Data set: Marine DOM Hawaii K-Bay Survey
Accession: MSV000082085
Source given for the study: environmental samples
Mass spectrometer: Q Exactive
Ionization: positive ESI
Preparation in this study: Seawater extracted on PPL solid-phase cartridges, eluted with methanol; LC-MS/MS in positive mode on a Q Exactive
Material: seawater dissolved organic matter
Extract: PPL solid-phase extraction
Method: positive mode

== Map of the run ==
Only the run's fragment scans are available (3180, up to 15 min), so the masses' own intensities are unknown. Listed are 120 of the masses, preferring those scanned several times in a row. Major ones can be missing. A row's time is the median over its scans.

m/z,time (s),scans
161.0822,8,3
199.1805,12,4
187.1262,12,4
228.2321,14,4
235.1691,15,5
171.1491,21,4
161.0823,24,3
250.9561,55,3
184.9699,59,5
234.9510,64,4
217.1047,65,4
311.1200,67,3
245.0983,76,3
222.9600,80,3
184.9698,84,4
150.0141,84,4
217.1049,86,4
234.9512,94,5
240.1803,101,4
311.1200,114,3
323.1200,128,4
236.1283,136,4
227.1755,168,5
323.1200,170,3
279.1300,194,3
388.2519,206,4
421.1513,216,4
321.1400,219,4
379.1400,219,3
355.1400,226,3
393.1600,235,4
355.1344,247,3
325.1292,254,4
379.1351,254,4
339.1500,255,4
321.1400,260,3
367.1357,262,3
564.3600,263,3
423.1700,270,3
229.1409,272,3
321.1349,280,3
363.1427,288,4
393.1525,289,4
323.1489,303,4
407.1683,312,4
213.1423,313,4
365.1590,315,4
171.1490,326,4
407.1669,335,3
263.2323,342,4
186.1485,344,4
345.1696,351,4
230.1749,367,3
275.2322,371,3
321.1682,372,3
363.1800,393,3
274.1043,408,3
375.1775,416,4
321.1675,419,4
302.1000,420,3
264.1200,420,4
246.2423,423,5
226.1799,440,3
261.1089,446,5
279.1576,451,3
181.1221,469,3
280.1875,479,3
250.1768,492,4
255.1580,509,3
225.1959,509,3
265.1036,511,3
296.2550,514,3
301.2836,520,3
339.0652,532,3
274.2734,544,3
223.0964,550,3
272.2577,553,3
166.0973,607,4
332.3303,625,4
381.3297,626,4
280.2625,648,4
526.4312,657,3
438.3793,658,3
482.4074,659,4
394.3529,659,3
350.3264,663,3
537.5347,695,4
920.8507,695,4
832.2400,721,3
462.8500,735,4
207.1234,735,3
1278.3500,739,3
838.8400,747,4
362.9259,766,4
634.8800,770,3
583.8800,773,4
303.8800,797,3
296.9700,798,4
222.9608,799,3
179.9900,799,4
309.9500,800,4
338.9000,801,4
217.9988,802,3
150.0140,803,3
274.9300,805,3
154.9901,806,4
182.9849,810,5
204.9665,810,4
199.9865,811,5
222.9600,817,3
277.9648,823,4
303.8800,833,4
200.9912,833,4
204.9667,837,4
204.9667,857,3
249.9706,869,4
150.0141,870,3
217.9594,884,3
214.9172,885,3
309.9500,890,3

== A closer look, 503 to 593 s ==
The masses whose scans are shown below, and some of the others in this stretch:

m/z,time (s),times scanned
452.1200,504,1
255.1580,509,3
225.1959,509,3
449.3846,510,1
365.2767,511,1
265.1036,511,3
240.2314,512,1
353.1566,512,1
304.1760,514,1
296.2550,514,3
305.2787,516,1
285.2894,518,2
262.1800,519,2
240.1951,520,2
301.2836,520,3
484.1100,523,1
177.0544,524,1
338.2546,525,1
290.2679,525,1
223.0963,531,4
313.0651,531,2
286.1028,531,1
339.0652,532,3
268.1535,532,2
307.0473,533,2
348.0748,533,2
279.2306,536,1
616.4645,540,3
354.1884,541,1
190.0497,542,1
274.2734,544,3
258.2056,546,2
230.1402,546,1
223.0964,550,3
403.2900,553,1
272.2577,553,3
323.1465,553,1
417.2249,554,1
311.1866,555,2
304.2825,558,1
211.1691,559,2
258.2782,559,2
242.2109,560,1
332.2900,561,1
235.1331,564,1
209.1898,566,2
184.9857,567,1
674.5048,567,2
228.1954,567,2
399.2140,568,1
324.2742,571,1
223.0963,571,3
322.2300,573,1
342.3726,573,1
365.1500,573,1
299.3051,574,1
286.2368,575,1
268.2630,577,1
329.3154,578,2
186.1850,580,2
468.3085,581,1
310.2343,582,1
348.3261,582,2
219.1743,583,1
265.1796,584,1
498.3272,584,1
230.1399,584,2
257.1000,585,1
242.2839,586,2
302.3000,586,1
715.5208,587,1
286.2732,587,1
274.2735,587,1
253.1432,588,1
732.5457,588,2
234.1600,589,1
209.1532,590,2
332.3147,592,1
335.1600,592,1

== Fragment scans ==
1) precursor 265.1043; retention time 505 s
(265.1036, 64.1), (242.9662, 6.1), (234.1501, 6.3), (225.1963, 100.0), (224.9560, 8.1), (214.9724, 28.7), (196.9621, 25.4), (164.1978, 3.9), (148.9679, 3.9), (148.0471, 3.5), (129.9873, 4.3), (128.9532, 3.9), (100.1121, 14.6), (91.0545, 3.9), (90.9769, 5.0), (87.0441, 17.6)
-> Fragments with one fitting formula: 100.1121 C6H14N+, 87.0441 C4H7O2+.

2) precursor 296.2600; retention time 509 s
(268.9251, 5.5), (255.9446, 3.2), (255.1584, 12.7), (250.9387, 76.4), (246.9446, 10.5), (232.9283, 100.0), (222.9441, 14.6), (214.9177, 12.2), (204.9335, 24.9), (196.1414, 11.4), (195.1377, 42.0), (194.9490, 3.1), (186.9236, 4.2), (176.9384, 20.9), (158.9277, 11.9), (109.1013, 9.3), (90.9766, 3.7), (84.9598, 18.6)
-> Likely inorganic or metal-containing ion. Confidence 0.80.

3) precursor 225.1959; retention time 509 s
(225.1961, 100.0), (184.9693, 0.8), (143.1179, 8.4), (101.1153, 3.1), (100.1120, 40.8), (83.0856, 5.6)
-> Best structure, with high confidence: Dicyclohexylurea, O=C(NC1CCCCC1)NC1CCCCC1 (C13H24N2O, [M+H]+). Confidence 0.98.
Peaks: 83.0856 = C6H11+ from *C1CCCCC1 | 100.1120 = C6H14N+ from *NC1CCCCC1 | 143.1179 = C7H15N2O+ from *NC(=O)NC1CCCCC1 | 225.1961 = C13H25N2O+ precursor
Structure candidates for C13H24N2O [M+H]+, most likely first: Dicyclohexylurea, O=C(NC1CCCCC1)NC1CCCCC1 (98%) | something else (2%)

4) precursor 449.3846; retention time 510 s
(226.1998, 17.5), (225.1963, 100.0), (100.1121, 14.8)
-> Comes out with scan 3, and together they fit one molecule, C13H24N2O, as [M+H]+ there and [2M+H]+ here. The ion is then C26H49N4O2+.
Peaks: 100.1121 = C6H14N+ | 225.1963 = C13H25N2O+

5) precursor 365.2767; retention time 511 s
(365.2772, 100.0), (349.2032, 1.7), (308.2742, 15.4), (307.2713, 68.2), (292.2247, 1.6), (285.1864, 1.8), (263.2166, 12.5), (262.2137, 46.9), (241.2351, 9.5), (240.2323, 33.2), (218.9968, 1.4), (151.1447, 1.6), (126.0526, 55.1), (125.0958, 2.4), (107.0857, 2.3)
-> [M+Na]+ of C19H38N2O3: Lauramidopropyl betaine, CCCCCCCCCCCC(=O)NCCC[N+](C)(C)CC(=O)[O-], or an isomer much like it. Confidence 0.92. Class: Carboxylic acids and derivatives.
Peaks: 126.0526 = C4H9NNaO2+ | 240.2323 = C15H30NO+ | 262.2137 = C15H29NNaO+ | 307.2713 = C17H36N2NaO+ (C2H2O2 lost) | 365.2772 = C19H38N2NaO3+ precursor

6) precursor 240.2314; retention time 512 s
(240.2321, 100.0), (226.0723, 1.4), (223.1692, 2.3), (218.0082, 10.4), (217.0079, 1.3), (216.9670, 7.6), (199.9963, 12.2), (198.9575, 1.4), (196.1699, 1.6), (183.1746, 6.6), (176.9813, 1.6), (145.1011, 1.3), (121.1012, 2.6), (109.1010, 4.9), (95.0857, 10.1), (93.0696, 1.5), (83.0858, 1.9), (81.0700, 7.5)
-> Best ion formula, uncertain: C15H30NO+. This scan alone may not settle the call.

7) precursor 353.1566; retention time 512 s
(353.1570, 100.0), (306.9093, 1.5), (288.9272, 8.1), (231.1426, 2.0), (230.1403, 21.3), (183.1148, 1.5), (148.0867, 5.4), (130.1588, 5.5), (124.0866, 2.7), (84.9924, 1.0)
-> Best ion formula, uncertain: C16H26NaO7+. Another ion of the same compound would help confirm this.

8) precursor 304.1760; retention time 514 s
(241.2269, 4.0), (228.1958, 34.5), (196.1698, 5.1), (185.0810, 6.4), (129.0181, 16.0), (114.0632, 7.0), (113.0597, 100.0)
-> The ion is C14H26NO6+. Confidence 0.97. Class: Carboxylic acids and derivatives.
Peaks: 113.0597 = C6H9O2+ | 129.0181 = C5H5O4+ | 185.0810 = C9H13O4+ | 196.1698 = C12H22NO+

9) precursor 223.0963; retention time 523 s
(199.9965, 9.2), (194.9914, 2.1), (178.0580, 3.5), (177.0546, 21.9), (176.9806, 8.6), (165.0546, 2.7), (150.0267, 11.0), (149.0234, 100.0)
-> Best structure, with high confidence: Diethyl phthalate, CCOC(=O)c1ccccc1C(=O)OCC (C12H14O4, [M+H]+). Confidence 0.92.
Peaks: 149.0234 = C8H5O3+ (C4H10O lost) | 177.0546 = C10H9O3+ (C2H6O lost)
Structure candidates for C12H14O4 [M+H]+, most likely first: Diethyl phthalate, CCOC(=O)c1ccccc1C(=O)OCC (92%) | something else (8%)

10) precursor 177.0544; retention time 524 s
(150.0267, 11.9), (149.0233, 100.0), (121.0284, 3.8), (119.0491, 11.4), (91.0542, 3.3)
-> The ion is C10H9O3+. Possibly formed in the source. Confidence 0.96.
Peaks: 119.0491 = C8H7O+ (C2H2O2 lost) | 149.0233 = C8H5O3+ (C2H4 lost)

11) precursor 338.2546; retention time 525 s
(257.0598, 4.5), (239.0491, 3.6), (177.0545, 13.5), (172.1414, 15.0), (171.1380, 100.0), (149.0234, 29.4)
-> C16H36NO6+; most likely C16H32O6 as [M+NH4]+. No structure assigned. Confidence 0.99.
Peaks: 171.1380 = C10H19O2+
Structure candidates for C16H32O6 [M+NH4]+, most likely first: 2-[2-[2-(2-hydroxyethoxy)ethoxy]ethoxy]ethyl octanoate, CCCCCCCC(=O)OCCOCCOCCOCCO (23%) | something else (77%)

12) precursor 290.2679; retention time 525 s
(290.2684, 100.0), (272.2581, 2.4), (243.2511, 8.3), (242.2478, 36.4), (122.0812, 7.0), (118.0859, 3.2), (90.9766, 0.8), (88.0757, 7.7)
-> C16H36NO3+; most likely C16H35NO3 as [M+H]+. No structure assigned. Confidence 0.81.
Peaks: 88.0757 = C4H10NO+ | 118.0859 = C5H12NO2+ | 122.0812 = C4H12NO3+ | 242.2478 = C15H32NO+ (CH4O2 lost) | 272.2581 = C16H34NO2+ (H2O lost) | 290.2684 = C16H36NO3+ precursor
Structure candidates for C16H35NO3 [M+H]+, most likely first: N,N-bis(2-hydroxyethyl)dodecan-1-amine oxide, CCCCCCCCCCCC[N+]([O-])(CCO)CCO (46%) | something else (54%)

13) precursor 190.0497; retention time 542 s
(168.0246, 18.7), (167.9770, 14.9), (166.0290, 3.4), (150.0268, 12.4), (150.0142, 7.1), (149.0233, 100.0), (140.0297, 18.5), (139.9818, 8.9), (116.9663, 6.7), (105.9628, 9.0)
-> Best ion formula, uncertain: C10H8NO3+. This spectrum alone may not be enough to confirm it. Confidence 0.83.
Peaks: 149.0233 = C8H5O3+ (C2H3N lost)

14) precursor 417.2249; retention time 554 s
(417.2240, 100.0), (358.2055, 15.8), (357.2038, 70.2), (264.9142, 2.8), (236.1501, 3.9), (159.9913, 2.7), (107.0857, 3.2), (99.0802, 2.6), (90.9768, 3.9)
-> C22H34NaO6+; most likely C22H34O6 as [M+Na]+. No structure assigned. Confidence 0.91. Class: Prenol lipids.
Peaks: 107.0857 = C8H11+ | 357.2038 = C20H30NaO4+ (C2H4O2 lost) | 417.2240 = C22H34NaO6+ precursor

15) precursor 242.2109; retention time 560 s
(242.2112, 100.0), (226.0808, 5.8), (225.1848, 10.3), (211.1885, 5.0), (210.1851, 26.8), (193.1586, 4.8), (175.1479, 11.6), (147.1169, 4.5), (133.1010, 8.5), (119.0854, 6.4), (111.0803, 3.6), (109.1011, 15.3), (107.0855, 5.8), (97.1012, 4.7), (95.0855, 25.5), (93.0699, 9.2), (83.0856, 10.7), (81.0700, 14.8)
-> The ion is C14H28NO2+. Confidence 1.00.
Peaks: 81.0700 = C6H9+ | 83.0856 = C6H11+ | 93.0699 = C7H9+ | 95.0855 = C7H11+ | 97.1012 = C7H13+ | 107.0855 = C8H11+ | 109.1011 = C8H13+ | 111.0803 = C7H11O+ | 119.0854 = C9H11+ | 133.1010 = C10H13+ | 147.1169 = C11H15+ | 175.1479 = C13H19+ | 193.1586 = C13H21O+ | 210.1851 = C13H24NO+ (CH4O lost) | 225.1848 = C14H25O2+ (NH3 lost) | 242.2112 = C14H28NO2+ precursor

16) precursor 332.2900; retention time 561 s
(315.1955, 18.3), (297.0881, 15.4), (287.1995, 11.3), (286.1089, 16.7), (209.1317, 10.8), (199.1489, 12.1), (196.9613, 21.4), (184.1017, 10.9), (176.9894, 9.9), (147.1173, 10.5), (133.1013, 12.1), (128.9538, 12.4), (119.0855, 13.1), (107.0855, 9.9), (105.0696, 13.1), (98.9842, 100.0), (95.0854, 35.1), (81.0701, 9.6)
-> Fragments with one fitting formula: 119.0855 C9H11+, 107.0855 C8H11+, 105.0696 C8H9+, 95.0854 C7H11+, 81.0701 C6H9+.

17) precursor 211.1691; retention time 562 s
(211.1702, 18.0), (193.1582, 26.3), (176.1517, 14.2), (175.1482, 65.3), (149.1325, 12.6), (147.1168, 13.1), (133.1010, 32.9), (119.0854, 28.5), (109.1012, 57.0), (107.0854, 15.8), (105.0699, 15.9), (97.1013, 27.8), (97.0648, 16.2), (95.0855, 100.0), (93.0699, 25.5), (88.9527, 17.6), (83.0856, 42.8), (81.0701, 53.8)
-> The ion is C13H23O2+. Confidence 1.00.
Peaks: 81.0701 = C6H9+ | 83.0856 = C6H11+ | 93.0699 = C7H9+ | 95.0855 = C7H11+ | 97.0648 = C6H9O+ | 97.1013 = C7H13+ | 105.0699 = C8H9+ | 107.0854 = C8H11+ | 109.1012 = C8H13+ | 133.1010 = C10H13+ | 147.1168 = C11H15+ | 149.1325 = C11H17+ (C2H6O2 lost) | 175.1482 = C13H19+ (2 H2O lost) | 193.1582 = C13H21O+ (H2O lost) | 211.1702 = C13H23O2+ precursor

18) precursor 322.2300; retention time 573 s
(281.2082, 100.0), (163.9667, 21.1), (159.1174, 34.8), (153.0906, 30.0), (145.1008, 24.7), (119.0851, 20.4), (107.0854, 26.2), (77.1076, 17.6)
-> Fragments with one fitting formula: 159.1174 C12H15+, 145.1008 C11H13+, 119.0851 C9H11+, 107.0854 C8H11+.

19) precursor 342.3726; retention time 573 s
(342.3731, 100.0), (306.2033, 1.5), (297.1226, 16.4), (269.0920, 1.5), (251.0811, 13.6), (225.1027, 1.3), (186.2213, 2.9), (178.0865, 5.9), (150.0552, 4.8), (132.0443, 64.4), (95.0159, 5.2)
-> Best ion formula, uncertain: C22H48NO+. This spectrum alone may not be enough to confirm it.

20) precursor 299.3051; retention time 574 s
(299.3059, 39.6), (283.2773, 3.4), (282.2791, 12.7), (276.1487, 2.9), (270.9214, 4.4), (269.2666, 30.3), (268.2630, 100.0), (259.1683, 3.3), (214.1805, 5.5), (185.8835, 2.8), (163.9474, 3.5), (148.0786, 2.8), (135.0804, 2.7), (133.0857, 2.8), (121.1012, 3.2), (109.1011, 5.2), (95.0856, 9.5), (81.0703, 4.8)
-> C18H39N2O+; most likely C18H38N2O as [M+H]+. No structure assigned. Confidence 0.96.
Peaks: 81.0703 = C6H9+ | 95.0856 = C7H11+ | 109.1011 = C8H13+ | 268.2630 = C17H34NO+ (CH5N lost) | 282.2791 = C18H36NO+ (NH3 lost) | 299.3059 = C18H39N2O+ precursor
Structure candidates for C18H38N2O [M+H]+, most likely first: N-[3-(methylamino)propyl]tetradecanamide, CCCCCCCCCCCCCC(=O)NCCCNC (50%) | something else (50%)

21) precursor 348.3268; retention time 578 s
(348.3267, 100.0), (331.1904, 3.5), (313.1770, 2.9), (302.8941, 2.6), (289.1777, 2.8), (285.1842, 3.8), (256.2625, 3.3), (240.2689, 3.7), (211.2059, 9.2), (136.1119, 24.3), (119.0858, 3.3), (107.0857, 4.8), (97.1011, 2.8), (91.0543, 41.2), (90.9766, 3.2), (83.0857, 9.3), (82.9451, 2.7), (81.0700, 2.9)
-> The ion is C23H42NO+. Confidence 1.00.
Peaks: 81.0700 = C6H9+ | 83.0857 = C6H11+ | 91.0543 = C7H7+ | 97.1011 = C7H13+ | 107.0857 = C8H11+ | 119.0858 = C9H11+ | 136.1119 = C9H14N+ | 211.2059 = C14H27O+ | 240.2689 = C16H34N+ | 256.2625 = C16H34NO+ (C7H8 lost) | 348.3267 = C23H42NO+ precursor
Structure candidates for C23H42NO [M]+, most likely first: CCCCCCCCCCCCCC(O)[N+](C)(C)Cc1ccccc1 (in silico) (5%) | benzyl-(1-hydroxytetradecan-2-yl)-dimethylazanium, CCCCCCCCCCCCC(CO)[N+](C)(C)Cc1ccccc1 (3%) | CCCCCCCCCCC(O)CCC[N+](C)(C)Cc1ccccc1 (in silico) (3%) | CCCCCCCCCCCCC(O)C[N+](C)(C)Cc1ccccc1 (in silico) (3%) | something else (86%)

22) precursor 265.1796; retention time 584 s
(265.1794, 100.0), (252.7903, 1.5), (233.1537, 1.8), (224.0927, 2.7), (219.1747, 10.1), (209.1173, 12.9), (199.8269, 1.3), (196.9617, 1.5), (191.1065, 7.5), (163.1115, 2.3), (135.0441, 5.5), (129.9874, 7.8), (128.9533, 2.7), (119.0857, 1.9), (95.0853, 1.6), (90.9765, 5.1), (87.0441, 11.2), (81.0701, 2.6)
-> C16H25O3+; most likely C16H24O3 as [M+H]+. No structure assigned. Confidence 0.91.
Peaks: 81.0701 = C6H9+ | 87.0441 = C4H7O2+ | 95.0853 = C7H11+ | 119.0857 = C9H11+ | 135.0441 = C8H7O2+ | 163.1115 = C11H15O+ | 191.1065 = C12H15O2+ (C4H10O lost) | 209.1173 = C12H17O3+ (C4H8 lost) | 219.1747 = C15H23O+ (CH2O2 lost) | 233.1537 = C15H21O2+ (CH4O lost) | 265.1794 = C16H25O3+ precursor
Structure candidates for C16H24O3 [M+H]+, most likely first: 2-(3,5-ditert-butyl-4-hydroxyphenyl)acetic acid, CC(C)(C)c1cc(CC(=O)O)cc(C(C)(C)C)c1O (10%) | something else (90%)

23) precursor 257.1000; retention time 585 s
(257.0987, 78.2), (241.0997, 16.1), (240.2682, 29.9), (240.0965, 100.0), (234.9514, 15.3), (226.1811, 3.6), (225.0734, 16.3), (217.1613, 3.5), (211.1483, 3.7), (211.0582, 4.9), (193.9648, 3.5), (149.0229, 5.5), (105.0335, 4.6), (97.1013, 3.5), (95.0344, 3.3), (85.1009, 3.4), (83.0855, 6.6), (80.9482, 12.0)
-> Neutral losses: CH4O to 225.0734. Fragments with one fitting formula: 83.0855 C6H11+. Ranked ion formulas (unconfirmed): C16H17OS+, score 0.09.

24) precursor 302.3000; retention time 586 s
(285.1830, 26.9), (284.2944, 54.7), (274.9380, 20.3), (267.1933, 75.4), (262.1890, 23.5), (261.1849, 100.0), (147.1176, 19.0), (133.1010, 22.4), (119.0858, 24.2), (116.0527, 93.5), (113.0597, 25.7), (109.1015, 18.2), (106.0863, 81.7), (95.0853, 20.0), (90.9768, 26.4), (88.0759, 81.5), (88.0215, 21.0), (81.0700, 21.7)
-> Fragments with one fitting formula: 95.0853 C7H11+, 88.0759 C4H10NO+, 81.0700 C6H9+.

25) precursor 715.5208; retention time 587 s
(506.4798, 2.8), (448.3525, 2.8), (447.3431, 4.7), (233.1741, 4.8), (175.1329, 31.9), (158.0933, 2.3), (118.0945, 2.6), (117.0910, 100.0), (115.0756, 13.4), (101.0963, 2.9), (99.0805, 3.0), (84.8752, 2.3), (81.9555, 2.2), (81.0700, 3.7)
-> Tentatively PPG (12), CC(O)COC(C)COC(C)COC(C)COC(C)COC(C)COC(C)COC(C)COC(C)COC(C)COC(C)COC(C)CO (C36H74O13, [M+H]+). Confidence 0.69.
Peaks: 115.0756 = C6H11O2+ | 117.0910 = C6H13O2+ | 175.1329 = C9H19O3+ | 233.1741 = C12H25O4+
Structure candidates for C36H74O13 [M+H]+, most likely first: PPG (12), CC(O)COC(C)COC(C)COC(C)COC(C)COC(C)COC(C)COC(C)COC(C)COC(C)COC(C)COC(C)CO (69%) | something else (31%)

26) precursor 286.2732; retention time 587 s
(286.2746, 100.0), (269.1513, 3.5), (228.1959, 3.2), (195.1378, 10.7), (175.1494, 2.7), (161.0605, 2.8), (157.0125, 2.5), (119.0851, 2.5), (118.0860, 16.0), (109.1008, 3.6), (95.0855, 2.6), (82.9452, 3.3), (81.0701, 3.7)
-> C17H36NO2+; most likely C17H35NO2 as [M+H]+. No structure assigned. Confidence 0.72.
Peaks: 81.0701 = C6H9+ | 95.0855 = C7H11+ | 109.1008 = C8H13+ | 118.0860 = C5H12NO2+ | 119.0851 = C9H11+ | 228.1959 = C13H26NO2+ (C4H10 lost) | 286.2746 = C17H36NO2+ precursor

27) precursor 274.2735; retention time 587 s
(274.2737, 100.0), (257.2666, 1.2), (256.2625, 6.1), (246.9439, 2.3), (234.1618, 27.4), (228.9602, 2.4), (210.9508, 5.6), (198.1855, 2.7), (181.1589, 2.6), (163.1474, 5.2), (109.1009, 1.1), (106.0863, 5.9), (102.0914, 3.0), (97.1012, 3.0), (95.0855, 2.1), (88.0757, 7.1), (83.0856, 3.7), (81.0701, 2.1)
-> The ion is C16H36NO2+.

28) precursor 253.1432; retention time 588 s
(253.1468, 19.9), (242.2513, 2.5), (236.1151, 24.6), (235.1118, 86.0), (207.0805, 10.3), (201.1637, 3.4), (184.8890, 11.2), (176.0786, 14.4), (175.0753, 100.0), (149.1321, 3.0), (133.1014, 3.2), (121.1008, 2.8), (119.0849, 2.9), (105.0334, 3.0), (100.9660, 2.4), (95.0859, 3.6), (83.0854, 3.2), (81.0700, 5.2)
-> Best ion formula, uncertain: C14H21O4+. Another ion of the same compound would help confirm this.

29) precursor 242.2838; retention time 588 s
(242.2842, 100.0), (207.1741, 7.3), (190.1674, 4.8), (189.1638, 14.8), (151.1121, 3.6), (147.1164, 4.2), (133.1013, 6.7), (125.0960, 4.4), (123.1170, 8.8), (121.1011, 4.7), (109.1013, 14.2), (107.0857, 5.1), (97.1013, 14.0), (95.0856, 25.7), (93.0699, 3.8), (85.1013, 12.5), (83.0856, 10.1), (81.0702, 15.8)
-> Best ion formula, uncertain: C16H36N+. Possibly formed in the source.

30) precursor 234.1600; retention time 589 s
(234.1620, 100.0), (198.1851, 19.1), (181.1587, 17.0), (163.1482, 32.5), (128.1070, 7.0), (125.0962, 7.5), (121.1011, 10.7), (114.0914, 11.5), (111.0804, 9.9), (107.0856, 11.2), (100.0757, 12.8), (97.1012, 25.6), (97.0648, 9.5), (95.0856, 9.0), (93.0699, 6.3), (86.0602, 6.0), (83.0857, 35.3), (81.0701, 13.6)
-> Fragments with one fitting formula: 163.1482 C12H19+, 128.1070 C7H14NO+, 125.0962 C8H13O+, 121.1011 C9H13+, 114.0914 C6H12NO+, 111.0804 C7H11O+, 107.0856 C8H11+, 100.0757 C5H10NO+, 97.1012 C7H13+, 97.0648 C6H9O+, 95.0856 C7H11+, 93.0699 C7H9+, 86.0602 C4H8NO+, 83.0857 C6H11+, 81.0701 C6H9+. Ranked ion formulas (unconfirmed): C13H20N3O+, score 0.22.

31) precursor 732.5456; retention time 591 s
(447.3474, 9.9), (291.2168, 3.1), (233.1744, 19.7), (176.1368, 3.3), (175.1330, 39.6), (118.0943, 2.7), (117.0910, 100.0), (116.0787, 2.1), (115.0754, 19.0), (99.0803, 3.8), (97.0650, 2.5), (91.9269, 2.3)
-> Comes out with scan 25, and the two masses fit one molecule, C36H74O13, as [M+H]+ there and [M+NH4]+ here. [M+NH4]+ of C36H74O13, probably PPG (12), CC(O)COC(C)COC(C)COC(C)COC(C)COC(C)COC(C)COC(C)COC(C)COC(C)COC(C)COC(C)CO. Confidence 0.89.
Peaks: 115.0754 = C6H11O2+ | 117.0910 = C6H13O2+ | 175.1330 = C9H19O3+ | 233.1744 = C12H25O4+
Structure candidates for C36H74O13 [M+NH4]+, most likely first: PPG (12), CC(O)COC(C)COC(C)COC(C)COC(C)COC(C)COC(C)COC(C)COC(C)COC(C)COC(C)COC(C)CO (89%) | something else (11%)

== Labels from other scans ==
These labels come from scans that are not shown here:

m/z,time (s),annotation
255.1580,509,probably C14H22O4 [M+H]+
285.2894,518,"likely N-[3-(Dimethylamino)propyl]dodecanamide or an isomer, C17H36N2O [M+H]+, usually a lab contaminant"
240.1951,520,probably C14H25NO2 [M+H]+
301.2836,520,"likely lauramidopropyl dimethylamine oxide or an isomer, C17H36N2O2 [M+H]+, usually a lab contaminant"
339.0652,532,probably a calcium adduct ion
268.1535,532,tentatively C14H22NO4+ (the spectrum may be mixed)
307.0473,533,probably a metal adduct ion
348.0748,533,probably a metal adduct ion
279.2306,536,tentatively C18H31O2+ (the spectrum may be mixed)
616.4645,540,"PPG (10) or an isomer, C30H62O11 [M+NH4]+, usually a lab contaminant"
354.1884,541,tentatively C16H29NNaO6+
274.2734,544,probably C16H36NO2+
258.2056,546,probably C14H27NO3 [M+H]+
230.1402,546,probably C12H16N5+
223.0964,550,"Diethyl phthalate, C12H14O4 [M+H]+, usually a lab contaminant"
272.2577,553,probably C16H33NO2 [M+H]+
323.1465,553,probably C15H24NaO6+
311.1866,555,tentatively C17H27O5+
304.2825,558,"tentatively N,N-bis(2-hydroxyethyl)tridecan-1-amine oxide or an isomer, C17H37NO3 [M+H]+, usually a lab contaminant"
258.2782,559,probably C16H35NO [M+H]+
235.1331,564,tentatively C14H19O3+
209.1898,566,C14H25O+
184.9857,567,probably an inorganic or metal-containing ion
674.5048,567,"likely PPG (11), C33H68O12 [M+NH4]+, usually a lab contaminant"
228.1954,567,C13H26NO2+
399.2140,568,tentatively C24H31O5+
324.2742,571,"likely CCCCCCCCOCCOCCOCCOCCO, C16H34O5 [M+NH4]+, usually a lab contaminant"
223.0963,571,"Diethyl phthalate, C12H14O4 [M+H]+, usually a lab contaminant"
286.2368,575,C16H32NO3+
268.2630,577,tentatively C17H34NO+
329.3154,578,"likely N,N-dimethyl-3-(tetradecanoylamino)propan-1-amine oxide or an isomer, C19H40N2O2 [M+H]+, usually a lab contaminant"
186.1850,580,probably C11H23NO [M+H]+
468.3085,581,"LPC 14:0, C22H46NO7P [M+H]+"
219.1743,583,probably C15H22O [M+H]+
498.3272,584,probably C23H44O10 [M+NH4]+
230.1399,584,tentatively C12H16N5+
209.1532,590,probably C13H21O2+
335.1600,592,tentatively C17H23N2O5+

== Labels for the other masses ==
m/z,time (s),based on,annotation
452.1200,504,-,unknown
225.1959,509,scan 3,"Dicyclohexylurea, C13H24N2O [M+H]+, usually a lab contaminant"
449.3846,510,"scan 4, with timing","probably [2M+H]+ of the molecule that gives 225.1959 (Dicyclohexylurea), usually a lab contaminant"
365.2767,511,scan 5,"Lauramidopropyl betaine or an isomer, C19H38N2O3 [M+Na]+, usually a lab contaminant"
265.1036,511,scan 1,unknown
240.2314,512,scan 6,tentatively C15H30NO+
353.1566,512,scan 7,tentatively C16H26NaO7+
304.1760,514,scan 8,C14H26NO6+
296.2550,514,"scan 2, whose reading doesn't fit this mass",unknown
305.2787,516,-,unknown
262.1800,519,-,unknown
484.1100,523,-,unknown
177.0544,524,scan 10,C10H9O3+
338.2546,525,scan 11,probably C16H32O6 [M+NH4]+
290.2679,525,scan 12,probably C16H35NO3 [M+H]+
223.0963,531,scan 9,"Diethyl phthalate, C12H14O4 [M+H]+, usually a lab contaminant"
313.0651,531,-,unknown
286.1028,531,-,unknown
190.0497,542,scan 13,tentatively C10H8NO3+
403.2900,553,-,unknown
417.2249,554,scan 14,probably C22H34O6 [M+Na]+
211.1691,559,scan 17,C13H23O2+
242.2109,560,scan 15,C14H28NO2+
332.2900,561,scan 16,unknown
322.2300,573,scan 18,unknown
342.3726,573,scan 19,tentatively C22H48NO+
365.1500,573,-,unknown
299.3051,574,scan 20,probably C18H38N2O [M+H]+
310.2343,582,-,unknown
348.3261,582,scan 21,C23H42NO+
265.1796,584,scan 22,probably C16H24O3 [M+H]+
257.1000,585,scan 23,unknown
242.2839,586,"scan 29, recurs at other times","tentatively C16H36N+ (perhaps background, or a peak's tail)"
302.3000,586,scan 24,unknown
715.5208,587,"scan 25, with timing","probably [M+H]+ of the molecule that gives 732.5457 (likely PPG (12)), usually a lab contaminant"
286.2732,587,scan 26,probably C17H35NO2 [M+H]+
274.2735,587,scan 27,probably C16H36NO2+
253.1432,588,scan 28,tentatively C14H21O4+
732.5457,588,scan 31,"likely PPG (12), C36H74O13 [M+NH4]+, usually a lab contaminant"
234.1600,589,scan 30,unknown
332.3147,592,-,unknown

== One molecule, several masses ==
- At 509 s, 2 masses probably come from one molecule, Dicyclohexylurea (C13H24N2O), usually a lab contaminant: 225.1959 [M+H]+ and 449.3846 [2M+H]+.
- At 588 s, 2 masses probably come from one molecule, likely PPG (12) (C36H74O13), usually a lab contaminant: 732.5457 [M+NH4]+ and 715.5208 [M+H]+.